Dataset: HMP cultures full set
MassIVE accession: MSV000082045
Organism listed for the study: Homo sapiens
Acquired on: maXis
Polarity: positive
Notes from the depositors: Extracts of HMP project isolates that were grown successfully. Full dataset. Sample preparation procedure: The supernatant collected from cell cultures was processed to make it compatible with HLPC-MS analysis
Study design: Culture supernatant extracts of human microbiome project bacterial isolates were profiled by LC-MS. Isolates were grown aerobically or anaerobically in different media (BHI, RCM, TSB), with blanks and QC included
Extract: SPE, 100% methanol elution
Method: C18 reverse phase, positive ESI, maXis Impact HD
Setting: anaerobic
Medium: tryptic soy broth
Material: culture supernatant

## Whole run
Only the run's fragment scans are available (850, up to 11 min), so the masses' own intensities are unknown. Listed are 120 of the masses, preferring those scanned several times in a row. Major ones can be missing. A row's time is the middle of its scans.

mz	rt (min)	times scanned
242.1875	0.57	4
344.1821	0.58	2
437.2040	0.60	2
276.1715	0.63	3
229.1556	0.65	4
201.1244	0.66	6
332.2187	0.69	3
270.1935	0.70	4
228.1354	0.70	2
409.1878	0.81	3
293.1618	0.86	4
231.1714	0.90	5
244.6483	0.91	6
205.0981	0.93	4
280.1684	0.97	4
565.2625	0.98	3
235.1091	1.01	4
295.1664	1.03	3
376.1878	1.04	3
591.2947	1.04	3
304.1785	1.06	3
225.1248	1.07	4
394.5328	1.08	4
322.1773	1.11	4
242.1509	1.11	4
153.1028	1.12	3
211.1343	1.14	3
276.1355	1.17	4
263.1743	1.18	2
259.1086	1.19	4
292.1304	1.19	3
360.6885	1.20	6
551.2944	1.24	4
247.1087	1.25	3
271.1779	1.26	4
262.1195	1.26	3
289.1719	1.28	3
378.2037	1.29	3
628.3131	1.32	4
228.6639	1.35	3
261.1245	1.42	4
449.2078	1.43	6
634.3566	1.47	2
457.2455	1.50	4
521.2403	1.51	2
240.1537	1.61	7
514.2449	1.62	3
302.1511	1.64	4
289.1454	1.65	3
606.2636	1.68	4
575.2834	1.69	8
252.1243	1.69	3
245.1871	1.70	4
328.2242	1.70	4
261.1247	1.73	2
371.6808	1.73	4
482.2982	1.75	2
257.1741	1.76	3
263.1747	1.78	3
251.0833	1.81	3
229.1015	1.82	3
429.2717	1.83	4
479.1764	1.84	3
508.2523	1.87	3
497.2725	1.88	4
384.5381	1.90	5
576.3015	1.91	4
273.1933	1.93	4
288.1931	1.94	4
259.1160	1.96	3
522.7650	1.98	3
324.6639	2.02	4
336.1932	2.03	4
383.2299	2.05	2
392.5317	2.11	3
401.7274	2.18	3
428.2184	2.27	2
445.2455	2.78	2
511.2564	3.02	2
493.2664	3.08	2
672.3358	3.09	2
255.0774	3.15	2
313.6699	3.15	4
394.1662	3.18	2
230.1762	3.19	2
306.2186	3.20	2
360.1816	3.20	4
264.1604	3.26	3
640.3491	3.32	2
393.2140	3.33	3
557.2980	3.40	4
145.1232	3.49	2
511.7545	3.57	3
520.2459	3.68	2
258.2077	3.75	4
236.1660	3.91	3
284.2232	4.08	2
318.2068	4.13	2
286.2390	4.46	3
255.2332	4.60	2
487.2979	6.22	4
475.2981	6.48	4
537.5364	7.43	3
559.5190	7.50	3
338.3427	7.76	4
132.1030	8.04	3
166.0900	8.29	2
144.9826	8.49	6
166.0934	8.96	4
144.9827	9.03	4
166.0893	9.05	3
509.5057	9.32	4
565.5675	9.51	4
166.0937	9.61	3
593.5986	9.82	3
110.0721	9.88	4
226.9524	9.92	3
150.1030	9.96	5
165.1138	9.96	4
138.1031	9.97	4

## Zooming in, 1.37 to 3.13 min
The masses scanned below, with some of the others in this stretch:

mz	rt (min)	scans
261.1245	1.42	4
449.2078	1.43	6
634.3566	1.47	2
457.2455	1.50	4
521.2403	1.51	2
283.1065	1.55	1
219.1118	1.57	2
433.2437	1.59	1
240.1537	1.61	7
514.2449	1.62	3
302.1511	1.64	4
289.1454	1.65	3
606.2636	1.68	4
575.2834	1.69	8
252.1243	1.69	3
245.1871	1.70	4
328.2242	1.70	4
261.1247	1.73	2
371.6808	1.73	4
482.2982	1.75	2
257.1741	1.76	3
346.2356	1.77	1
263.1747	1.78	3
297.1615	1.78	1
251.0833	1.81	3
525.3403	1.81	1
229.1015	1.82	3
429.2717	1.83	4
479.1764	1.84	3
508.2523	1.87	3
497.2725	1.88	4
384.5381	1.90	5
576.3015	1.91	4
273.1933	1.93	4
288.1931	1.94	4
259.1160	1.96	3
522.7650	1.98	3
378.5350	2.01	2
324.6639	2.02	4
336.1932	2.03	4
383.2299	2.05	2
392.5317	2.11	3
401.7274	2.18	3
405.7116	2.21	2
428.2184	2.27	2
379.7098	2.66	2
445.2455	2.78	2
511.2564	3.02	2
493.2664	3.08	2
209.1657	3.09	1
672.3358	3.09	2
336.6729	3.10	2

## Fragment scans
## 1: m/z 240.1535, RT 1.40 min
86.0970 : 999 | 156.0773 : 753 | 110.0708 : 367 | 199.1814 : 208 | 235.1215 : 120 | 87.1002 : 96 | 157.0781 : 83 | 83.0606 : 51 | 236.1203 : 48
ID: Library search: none. Formula: undetermined. Small ions: 86.0970 C5H12N+, 83.0606 C4H7N2+. Commonly read as 86.0970 (leucine or isoleucine immonium), though other structures fit.

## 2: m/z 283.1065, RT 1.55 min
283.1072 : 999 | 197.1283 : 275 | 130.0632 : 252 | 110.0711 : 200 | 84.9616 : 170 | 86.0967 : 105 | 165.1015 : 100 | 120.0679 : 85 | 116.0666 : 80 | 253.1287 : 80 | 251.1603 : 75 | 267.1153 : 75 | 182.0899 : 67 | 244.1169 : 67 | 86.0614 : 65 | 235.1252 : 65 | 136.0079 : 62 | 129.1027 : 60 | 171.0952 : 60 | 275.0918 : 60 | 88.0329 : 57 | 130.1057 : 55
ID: Best ion formula, uncertain: C14H16N2NaO3+. Another ion of the same compound would help confirm this.

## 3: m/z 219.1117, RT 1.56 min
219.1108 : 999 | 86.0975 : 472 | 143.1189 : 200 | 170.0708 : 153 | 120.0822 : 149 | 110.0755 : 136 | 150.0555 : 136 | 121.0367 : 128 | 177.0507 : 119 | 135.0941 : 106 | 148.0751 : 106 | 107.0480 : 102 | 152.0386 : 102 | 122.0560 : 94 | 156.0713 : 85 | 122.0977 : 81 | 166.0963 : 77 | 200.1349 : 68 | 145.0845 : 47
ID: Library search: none. Formula: undetermined. Small ions: 122.0977 C8H12N+, 86.0975 C5H12N+. Commonly read as 86.0975 (leucine or isoleucine immonium), though other structures fit.

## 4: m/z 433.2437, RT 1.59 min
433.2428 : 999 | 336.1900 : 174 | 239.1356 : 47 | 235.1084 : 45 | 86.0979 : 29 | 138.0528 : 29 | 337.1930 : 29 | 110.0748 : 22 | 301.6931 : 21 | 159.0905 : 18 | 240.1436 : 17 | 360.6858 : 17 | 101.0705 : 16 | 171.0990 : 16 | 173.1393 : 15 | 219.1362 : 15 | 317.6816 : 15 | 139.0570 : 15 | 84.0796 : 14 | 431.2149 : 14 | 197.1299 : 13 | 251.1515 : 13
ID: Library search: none. Formula: undetermined. Small ions: 173.1393 C7H17N4O+, 101.0705 C4H9N2O+, 86.0979 C5H12N+. Commonly read as 86.0979 (leucine or isoleucine immonium), though other structures fit.

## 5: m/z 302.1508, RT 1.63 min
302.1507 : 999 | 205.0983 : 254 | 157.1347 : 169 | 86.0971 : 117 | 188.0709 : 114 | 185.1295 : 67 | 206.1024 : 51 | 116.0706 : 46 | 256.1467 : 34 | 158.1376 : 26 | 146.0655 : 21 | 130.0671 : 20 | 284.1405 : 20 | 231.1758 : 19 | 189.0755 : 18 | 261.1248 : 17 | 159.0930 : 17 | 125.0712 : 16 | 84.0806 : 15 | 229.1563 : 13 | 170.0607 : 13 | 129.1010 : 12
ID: [M+H]+ of C16H19N3O3; a weak lead is prolyltryptophan, O=C(O)C(Cc1c[nH]c2ccccc12)NC(=O)C1CCCN1 or something close to it. (p = 0.50). Class: Carboxylic acids and derivatives.
Candidates for C16H19N3O3 [M+H]+, with the chance of each: prolyltryptophan, O=C(O)C(Cc1c[nH]c2ccccc12)NC(=O)C1CCCN1 0.41; other 0.59
Assigned peaks: m/z 84.0806 C5H10N+; m/z 86.0971 C5H12N+; m/z 116.0706 C5H10NO2+; m/z 125.0712 C6H9N2O+; m/z 159.0930 C10H11N2+; m/z 170.0607 C11H8NO+; m/z 188.0709 C11H10NO2+; m/z 205.0983 C11H13N2O2+ (C5H7NO lost); m/z 256.1467 C15H18N3O+ (CH2O2 lost); m/z 261.1248 C14H17N2O3+ (C2H3N lost); m/z 284.1405 C16H18N3O2+ (H2O lost); m/z 302.1507 C16H20N3O3+ (precursor)

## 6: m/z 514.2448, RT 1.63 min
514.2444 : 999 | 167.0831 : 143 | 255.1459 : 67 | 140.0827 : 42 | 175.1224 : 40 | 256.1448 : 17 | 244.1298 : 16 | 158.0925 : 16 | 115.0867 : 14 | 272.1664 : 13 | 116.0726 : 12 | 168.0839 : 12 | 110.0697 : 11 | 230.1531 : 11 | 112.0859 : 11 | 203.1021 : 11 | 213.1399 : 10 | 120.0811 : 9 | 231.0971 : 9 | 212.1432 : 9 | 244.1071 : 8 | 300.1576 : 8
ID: Ion C21H36N7O6S+, likely [M+H]+ of C21H35N7O6S; structure open. (p = 0.77).
Candidates for C21H35N7O6S [M+H]+, with the chance of each: CSCCC(NC(=O)C1CCC(=O)N1)C(=O)N1CCCC1C(=O)NC(CCCNC(=N)N)C(=O)O (in silico) 0.10; other 0.90
Assigned peaks: m/z 115.0867 C5H11N2O+; m/z 140.0827 C6H10N3O+; m/z 158.0925 C6H12N3O2+; m/z 167.0831 C8H11N2O2+; m/z 175.1224 C11H15N2+; m/z 212.1432 C15H18N+; m/z 213.1399 C14H17N2+; m/z 255.1459 C11H19N4O3+; m/z 514.2444 C21H36N7O6S+ (precursor)

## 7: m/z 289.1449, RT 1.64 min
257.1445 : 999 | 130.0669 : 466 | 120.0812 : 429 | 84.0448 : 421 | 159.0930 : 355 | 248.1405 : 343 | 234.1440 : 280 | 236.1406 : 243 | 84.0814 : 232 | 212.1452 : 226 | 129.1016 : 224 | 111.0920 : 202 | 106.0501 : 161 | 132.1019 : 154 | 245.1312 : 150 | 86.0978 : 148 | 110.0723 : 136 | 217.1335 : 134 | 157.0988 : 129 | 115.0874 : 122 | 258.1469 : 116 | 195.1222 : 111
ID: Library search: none. Formula: undetermined. Small ions: 115.0874 C5H11N2O+, 111.0920 C6H11N2+, 86.0978 C5H12N+, 84.0814 C5H10N+, 84.0448 C4H6NO+. Commonly read as 84.0814 (lysine or pipecolate immonium), 84.0448 (glutamate or glutamine fragment), though other structures fit.

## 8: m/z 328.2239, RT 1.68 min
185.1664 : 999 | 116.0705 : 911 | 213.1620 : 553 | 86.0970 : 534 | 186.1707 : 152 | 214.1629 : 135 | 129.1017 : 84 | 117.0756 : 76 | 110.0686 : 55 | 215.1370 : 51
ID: Ion C16H30N3O4+, likely [M+H]+ of C16H29N3O4; structure open. (p = 0.95).
Candidates for C16H29N3O4 [M+H]+, with the chance of each: Ile-Val-Pro, CCC(C)C(N)C(=O)NC(C(=O)N1CCCC1C(=O)O)C(C)C 0.10; Val-Ile-Pro, CCC(C)C(NC(=O)C(N)C(C)C)C(=O)N1CCCC1C(=O)O 0.08; Leu-Val-Pro, CC(C)CC(N)C(=O)NC(C(=O)N1CCCC1C(=O)O)C(C)C 0.06; Val-Leu-Pro, CC(C)CC(NC(=O)C(N)C(C)C)C(=O)N1CCCC1C(=O)O 0.04; other 0.72
Assigned peaks: m/z 86.0970 C5H12N+; m/z 116.0705 C5H10NO2+; m/z 129.1017 C6H13N2O+; m/z 185.1664 C10H21N2O+; m/z 213.1620 C11H21N2O2+

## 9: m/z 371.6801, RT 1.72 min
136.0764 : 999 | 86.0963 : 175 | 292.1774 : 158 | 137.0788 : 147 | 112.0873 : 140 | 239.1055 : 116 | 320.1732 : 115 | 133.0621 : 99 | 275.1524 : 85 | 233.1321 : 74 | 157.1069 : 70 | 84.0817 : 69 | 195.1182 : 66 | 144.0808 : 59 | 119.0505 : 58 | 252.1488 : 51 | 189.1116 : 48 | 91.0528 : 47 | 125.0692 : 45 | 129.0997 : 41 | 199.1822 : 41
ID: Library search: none. Formula: undetermined. Small ions: 144.0808 C10H10N+, 86.0963 C5H12N+, 84.0817 C5H10N+. Commonly read as 86.0963 (leucine or isoleucine immonium), though other structures fit.

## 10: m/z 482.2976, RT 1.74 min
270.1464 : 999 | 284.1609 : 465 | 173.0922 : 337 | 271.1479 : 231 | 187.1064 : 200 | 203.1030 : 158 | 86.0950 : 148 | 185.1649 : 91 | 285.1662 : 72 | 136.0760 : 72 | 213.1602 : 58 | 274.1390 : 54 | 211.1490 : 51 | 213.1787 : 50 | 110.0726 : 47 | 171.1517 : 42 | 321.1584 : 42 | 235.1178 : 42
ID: Ion C23H40N5O6+, likely [M+H]+ of C23H39N5O6; structure open. This scan alone may not settle the call. (p = 0.92).
Assigned peaks: m/z 110.0726 C5H8N3+; m/z 136.0760 C8H10NO+; m/z 173.0922 C7H13N2O3+; m/z 185.1649 C10H21N2O+; m/z 203.1030 C8H15N2O4+; m/z 211.1490 C16H19+; m/z 213.1602 C11H21N2O2+; m/z 235.1178 C10H19O6+; m/z 270.1464 C12H20N3O4+; m/z 274.1390 C11H20N3O5+; m/z 284.1609 C13H22N3O4+

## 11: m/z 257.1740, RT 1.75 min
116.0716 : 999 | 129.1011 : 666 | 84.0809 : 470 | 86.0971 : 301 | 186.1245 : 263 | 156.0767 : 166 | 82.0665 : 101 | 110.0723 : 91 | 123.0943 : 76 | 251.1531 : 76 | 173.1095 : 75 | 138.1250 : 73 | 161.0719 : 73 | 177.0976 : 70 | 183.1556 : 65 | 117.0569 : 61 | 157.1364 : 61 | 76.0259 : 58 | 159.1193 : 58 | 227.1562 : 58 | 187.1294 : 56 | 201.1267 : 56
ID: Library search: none. Formula: undetermined. Small ions: 86.0971 C5H12N+, 84.0809 C5H10N+, 82.0665 C5H8N+. Commonly read as 86.0971 (leucine or isoleucine immonium), 84.0809 (lysine or pipecolate immonium), though other structures fit.

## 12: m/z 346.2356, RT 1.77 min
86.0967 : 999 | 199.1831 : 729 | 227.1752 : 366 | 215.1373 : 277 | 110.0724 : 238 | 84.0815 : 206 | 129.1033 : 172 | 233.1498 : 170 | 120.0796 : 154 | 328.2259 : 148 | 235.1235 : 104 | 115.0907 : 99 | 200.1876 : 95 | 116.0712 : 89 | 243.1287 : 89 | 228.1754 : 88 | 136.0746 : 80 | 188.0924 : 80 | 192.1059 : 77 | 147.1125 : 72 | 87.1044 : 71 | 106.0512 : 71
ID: Ion C16H32N3O5+, likely [M+H]+ of C16H31N3O5; structure open. (p = 0.89). Class: Polypeptides. This scan alone may not settle the call.
Assigned peaks: m/z 84.0815 C5H10N+; m/z 86.0967 C5H12N+; m/z 106.0512 C3H8NO3+; m/z 110.0724 C5H8N3+; m/z 116.0712 C5H10NO2+; m/z 129.1033 C6H13N2O+; m/z 147.1125 C6H15N2O2+; m/z 188.0924 C8H14NO4+; m/z 227.1752 C12H23N2O2+; m/z 233.1498 C10H21N2O4+; m/z 328.2259 C16H30N3O4+ (H2O lost)

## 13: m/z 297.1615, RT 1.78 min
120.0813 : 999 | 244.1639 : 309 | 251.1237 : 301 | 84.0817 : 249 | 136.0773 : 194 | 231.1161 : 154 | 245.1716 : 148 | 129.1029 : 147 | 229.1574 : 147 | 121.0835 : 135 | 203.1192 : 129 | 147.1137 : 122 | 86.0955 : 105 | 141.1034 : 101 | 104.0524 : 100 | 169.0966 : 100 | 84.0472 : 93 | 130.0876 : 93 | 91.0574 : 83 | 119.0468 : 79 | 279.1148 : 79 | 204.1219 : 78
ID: Ion C18H21N2O2+, likely [M+H]+ of C18H20N2O2; structure open. This scan alone may not settle the call. (p = 0.72).
Assigned peaks: m/z 84.0817 C5H10N+; m/z 86.0955 C5H12N+; m/z 129.1029 C6H13N2O+; m/z 130.0876 C6H12NO2+; m/z 136.0773 C8H10NO+; m/z 141.1034 C7H13N2O+; m/z 147.1137 C6H15N2O2+; m/z 169.0966 C8H13N2O2+; m/z 203.1192 C12H15N2O+ (C6H6O lost)

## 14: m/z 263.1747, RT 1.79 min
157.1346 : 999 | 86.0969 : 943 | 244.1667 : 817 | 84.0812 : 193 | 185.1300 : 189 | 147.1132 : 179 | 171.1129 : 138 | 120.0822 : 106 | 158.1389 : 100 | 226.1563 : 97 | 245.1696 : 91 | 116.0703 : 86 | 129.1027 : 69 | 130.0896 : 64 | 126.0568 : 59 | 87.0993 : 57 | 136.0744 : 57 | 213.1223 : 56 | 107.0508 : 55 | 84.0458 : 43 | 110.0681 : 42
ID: Ion C15H23N2O2+, likely [M+H]+ of C15H22N2O2; structure open. This scan alone may not settle the call. (p = 0.71).
Assigned peaks: m/z 84.0458 C4H6NO+; m/z 84.0812 C5H10N+; m/z 86.0969 C5H12N+; m/z 116.0703 C5H10NO2+; m/z 129.1027 C6H13N2O+; m/z 147.1132 C6H15N2O2+; m/z 157.1346 C8H17N2O+; m/z 171.1129 C8H15N2O2+ (C7H8 lost); m/z 185.1300 C9H17N2O2+ (C6H6 lost)

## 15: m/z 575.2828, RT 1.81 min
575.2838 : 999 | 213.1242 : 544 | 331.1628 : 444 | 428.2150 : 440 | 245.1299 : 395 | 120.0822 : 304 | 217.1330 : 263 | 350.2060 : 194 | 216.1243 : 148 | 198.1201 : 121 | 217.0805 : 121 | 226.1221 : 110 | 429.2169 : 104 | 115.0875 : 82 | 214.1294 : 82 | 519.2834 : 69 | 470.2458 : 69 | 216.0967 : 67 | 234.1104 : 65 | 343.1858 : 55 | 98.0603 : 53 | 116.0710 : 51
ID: [M+H]+ of C27H38N6O8; probably NC(=O)CCC(NC(=O)C1CCCN1C(=O)C1CCCN1C(=O)C(N)Cc1ccccc1)C(=O)NC(CO)C(=O)O or a near isomer. (p = 0.70).
Assigned peaks: m/z 98.0603 C5H8NO+; m/z 115.0875 C5H11N2O+; m/z 116.0710 C5H10NO2+; m/z 213.1242 C10H17N2O3+; m/z 216.0967 C6H12N6O3+•; m/z 217.0805 C6H11N5O4+•; m/z 245.1299 C14H17N2O2+; m/z 331.1628 C13H23N4O6+; m/z 428.2150 C18H30N5O7+; m/z 519.2834 C26H39N4O7+ (CN2O lost); m/z 575.2838 C27H39N6O8+ (precursor)

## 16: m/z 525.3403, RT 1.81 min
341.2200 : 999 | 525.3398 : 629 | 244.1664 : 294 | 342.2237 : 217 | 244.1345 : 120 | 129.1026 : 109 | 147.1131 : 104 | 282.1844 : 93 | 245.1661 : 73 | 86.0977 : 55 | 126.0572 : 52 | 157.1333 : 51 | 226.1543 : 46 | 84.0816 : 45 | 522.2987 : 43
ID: Ion C25H45N6O6+, likely [M+H]+ of C25H44N6O6; structure open. (p = 0.94). Class: Polypeptides.
Candidates for C25H44N6O6 [M+H]+, with the chance of each: CCC(C)C(NC(=O)C(C)N)C(=O)N1CCCC1C(=O)N1CCCC1C(=O)NC(CCCCN)C(=O)O (in silico) 0.15; CC(C)CC(NC(=O)C(C)N)C(=O)N1CCCC1C(=O)N1CCCC1C(=O)NC(CCCCN)C(=O)O (in silico) 0.09; other 0.76
Assigned peaks: m/z 84.0816 C5H10N+; m/z 86.0977 C5H12N+; m/z 129.1026 C6H13N2O+; m/z 147.1131 C6H15N2O2+; m/z 157.1333 C8H17N2O+; m/z 244.1345 C15H18NO2+; m/z 244.1664 C11H22N3O3+; m/z 245.1661 C15H21N2O+; m/z 341.2200 C16H29N4O4+; m/z 525.3398 C25H45N6O6+ (precursor)

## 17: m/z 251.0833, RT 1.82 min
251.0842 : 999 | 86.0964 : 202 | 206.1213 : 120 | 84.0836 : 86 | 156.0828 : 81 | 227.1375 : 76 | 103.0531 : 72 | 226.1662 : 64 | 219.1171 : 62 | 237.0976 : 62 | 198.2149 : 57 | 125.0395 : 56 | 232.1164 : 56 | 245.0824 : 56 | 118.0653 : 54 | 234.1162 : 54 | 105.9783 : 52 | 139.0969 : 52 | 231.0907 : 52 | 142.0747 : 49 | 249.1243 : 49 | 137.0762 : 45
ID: Best ion formula, uncertain: C10H16N2NaO2S+. Another ion of the same compound would help confirm this.

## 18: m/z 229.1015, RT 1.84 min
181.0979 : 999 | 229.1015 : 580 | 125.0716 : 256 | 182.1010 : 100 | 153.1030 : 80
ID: [M+H]+ of C10H16N2O2S; a weak lead is cyclo(methionylpropyl), CSCCC1NC(=O)C2CCCN2C1=O or something close to it. (p = 0.60).
Assigned peaks: m/z 125.0716 C6H9N2O+; m/z 153.1030 C8H13N2O+ (C2H4OS lost); m/z 181.0979 C9H13N2O2+ (CH4S lost); m/z 229.1015 C10H17N2O2S+ (precursor)

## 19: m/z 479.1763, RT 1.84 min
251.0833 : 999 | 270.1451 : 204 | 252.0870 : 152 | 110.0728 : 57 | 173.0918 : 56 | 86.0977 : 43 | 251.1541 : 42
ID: Appears at about the same time as scan 18, and the two masses fit one molecule, C10H16N2O2S, as [M+H]+ there and [2M+Na]+ here. That would make the ion C20H32N4NaO4S2+.
Assigned peaks: m/z 86.0977 C5H12N+; m/z 173.0918 C7H13N2O3+

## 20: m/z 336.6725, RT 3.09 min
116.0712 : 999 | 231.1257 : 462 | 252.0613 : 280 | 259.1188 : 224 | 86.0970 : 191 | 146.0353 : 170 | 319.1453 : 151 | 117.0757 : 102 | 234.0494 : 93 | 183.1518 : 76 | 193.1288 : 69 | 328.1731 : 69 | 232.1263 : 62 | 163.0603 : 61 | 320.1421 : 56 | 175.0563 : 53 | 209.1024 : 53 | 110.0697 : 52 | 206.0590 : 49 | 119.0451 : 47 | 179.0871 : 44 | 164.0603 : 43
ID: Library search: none. Formula: undetermined. Small ions: 116.0712 C5H10NO2+, 86.0970 C5H12N+. Commonly read as 86.0970 (leucine or isoleucine immonium), though other structures fit.

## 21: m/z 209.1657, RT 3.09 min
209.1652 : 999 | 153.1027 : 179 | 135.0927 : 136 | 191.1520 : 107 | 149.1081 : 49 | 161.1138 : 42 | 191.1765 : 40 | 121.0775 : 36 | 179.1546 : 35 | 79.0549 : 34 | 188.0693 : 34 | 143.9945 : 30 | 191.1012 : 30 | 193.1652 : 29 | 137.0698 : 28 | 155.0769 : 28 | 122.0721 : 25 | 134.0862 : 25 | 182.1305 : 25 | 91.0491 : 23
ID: Best ion formula, uncertain: C12H21N2O+. (p = 0.70).
Assigned peaks: m/z 79.0549 C6H7+; m/z 121.0775 C7H9N2+ (C5H12O lost); m/z 122.0721 C8H10O+•; m/z 135.0927 C8H11N2+ (C4H10O lost); m/z 149.1081 C9H13N2+ (C3H8O lost); m/z 153.1027 C8H13N2O+ (C4H8 lost); m/z 179.1546 C11H19N2+ (CH2O lost); m/z 209.1652 C12H21N2O+ (precursor)

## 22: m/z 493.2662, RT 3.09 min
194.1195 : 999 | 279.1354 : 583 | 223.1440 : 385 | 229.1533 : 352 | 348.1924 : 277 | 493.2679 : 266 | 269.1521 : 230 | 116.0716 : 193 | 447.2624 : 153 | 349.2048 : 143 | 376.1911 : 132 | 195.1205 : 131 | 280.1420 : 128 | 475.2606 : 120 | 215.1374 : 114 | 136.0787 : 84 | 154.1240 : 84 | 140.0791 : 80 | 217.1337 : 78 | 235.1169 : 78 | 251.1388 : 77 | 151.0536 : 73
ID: Ion C24H37N4O7+, likely [M+H]+ of C24H36N4O7; structure open. (p = 0.83).
Assigned peaks: m/z 116.0716 C5H10NO2+; m/z 151.0536 C12H7+; m/z 154.1240 C9H16NO+; m/z 194.1195 C11H16NO2+; m/z 217.1337 C13H17N2O+; m/z 223.1440 C12H19N2O2+; m/z 251.1388 C13H19N2O3+; m/z 269.1521 C13H21N2O4+; m/z 279.1354 C14H19N2O4+; m/z 348.1924 C18H26N3O4+; m/z 447.2624 C23H35N4O5+ (CH2O2 lost); m/z 493.2679 C24H37N4O7+ (precursor)

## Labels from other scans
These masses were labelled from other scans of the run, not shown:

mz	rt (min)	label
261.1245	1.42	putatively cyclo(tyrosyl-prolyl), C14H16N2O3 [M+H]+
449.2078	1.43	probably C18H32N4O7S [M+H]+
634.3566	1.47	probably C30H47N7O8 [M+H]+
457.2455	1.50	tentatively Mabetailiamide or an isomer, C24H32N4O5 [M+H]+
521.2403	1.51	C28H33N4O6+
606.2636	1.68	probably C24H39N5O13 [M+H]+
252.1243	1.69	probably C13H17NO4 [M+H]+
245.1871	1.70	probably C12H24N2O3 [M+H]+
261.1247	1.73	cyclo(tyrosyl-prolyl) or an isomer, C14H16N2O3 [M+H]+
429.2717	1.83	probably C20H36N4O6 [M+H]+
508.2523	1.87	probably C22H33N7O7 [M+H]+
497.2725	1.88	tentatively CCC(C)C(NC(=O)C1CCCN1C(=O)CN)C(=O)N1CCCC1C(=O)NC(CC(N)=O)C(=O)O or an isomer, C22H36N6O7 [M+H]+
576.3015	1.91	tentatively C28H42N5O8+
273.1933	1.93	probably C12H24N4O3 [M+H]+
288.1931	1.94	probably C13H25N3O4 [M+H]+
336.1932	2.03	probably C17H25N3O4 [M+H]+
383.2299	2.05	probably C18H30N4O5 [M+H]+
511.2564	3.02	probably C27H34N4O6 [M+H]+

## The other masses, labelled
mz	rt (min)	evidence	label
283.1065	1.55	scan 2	tentatively C14H16N2NaO3+
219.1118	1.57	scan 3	unknown
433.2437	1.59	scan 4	unknown
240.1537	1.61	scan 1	unknown
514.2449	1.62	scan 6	probably C21H35N7O6S [M+H]+
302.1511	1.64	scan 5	tentatively prolyltryptophan or an isomer, C16H19N3O3 [M+H]+
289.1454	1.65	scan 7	unknown
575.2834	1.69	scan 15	likely NC(=O)CCC(NC(=O)C1CCCN1C(=O)C1CCCN1C(=O)C(N)Cc1ccccc1)C(=O)NC(CO)C(=O)O or an isomer, C27H38N6O8 [M+H]+
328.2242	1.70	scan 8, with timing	probably [M+H-H2O]+ of the molecule that gives 346.2356 (C16H31N3O5)
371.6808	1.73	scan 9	unknown
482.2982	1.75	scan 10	probably C23H39N5O6 [M+H]+
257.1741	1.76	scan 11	unknown
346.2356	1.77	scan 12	probably C16H31N3O5 [M+H]+
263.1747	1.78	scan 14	probably C15H22N2O2 [M+H]+
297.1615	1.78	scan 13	probably C18H20N2O2 [M+H]+
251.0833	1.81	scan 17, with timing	probably [M+Na]+ of the molecule that gives 229.1015 (tentatively cyclo(methionylpropyl) or an isomer)
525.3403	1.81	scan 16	probably C25H44N6O6 [M+H]+
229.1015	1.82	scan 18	tentatively cyclo(methionylpropyl) or an isomer, C10H16N2O2S [M+H]+
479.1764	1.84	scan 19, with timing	probably [2M+Na]+ of the molecule that gives 229.1015 (tentatively cyclo(methionylpropyl) or an isomer)
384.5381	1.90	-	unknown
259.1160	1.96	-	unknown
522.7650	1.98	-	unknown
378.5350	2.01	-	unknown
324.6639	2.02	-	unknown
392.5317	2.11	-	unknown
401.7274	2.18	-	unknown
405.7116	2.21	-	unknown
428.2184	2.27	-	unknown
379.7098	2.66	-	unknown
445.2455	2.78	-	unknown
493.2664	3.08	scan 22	probably C24H36N4O7 [M+H]+
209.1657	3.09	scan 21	tentatively C12H21N2O+
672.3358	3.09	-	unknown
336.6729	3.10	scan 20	unknown

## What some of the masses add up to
- At 1.77 min, 2 masses probably come from one molecule, C16H31N3O5: 346.2356 [M+H]+ and 328.2242 [M+H-H2O]+.
- At 1.82 min, 3 masses probably come from one molecule, tentatively cyclo(methionylpropyl) or an isomer (C10H16N2O2S): 229.1015 [M+H]+, 251.0833 [M+Na]+ and 479.1764 [2M+Na]+.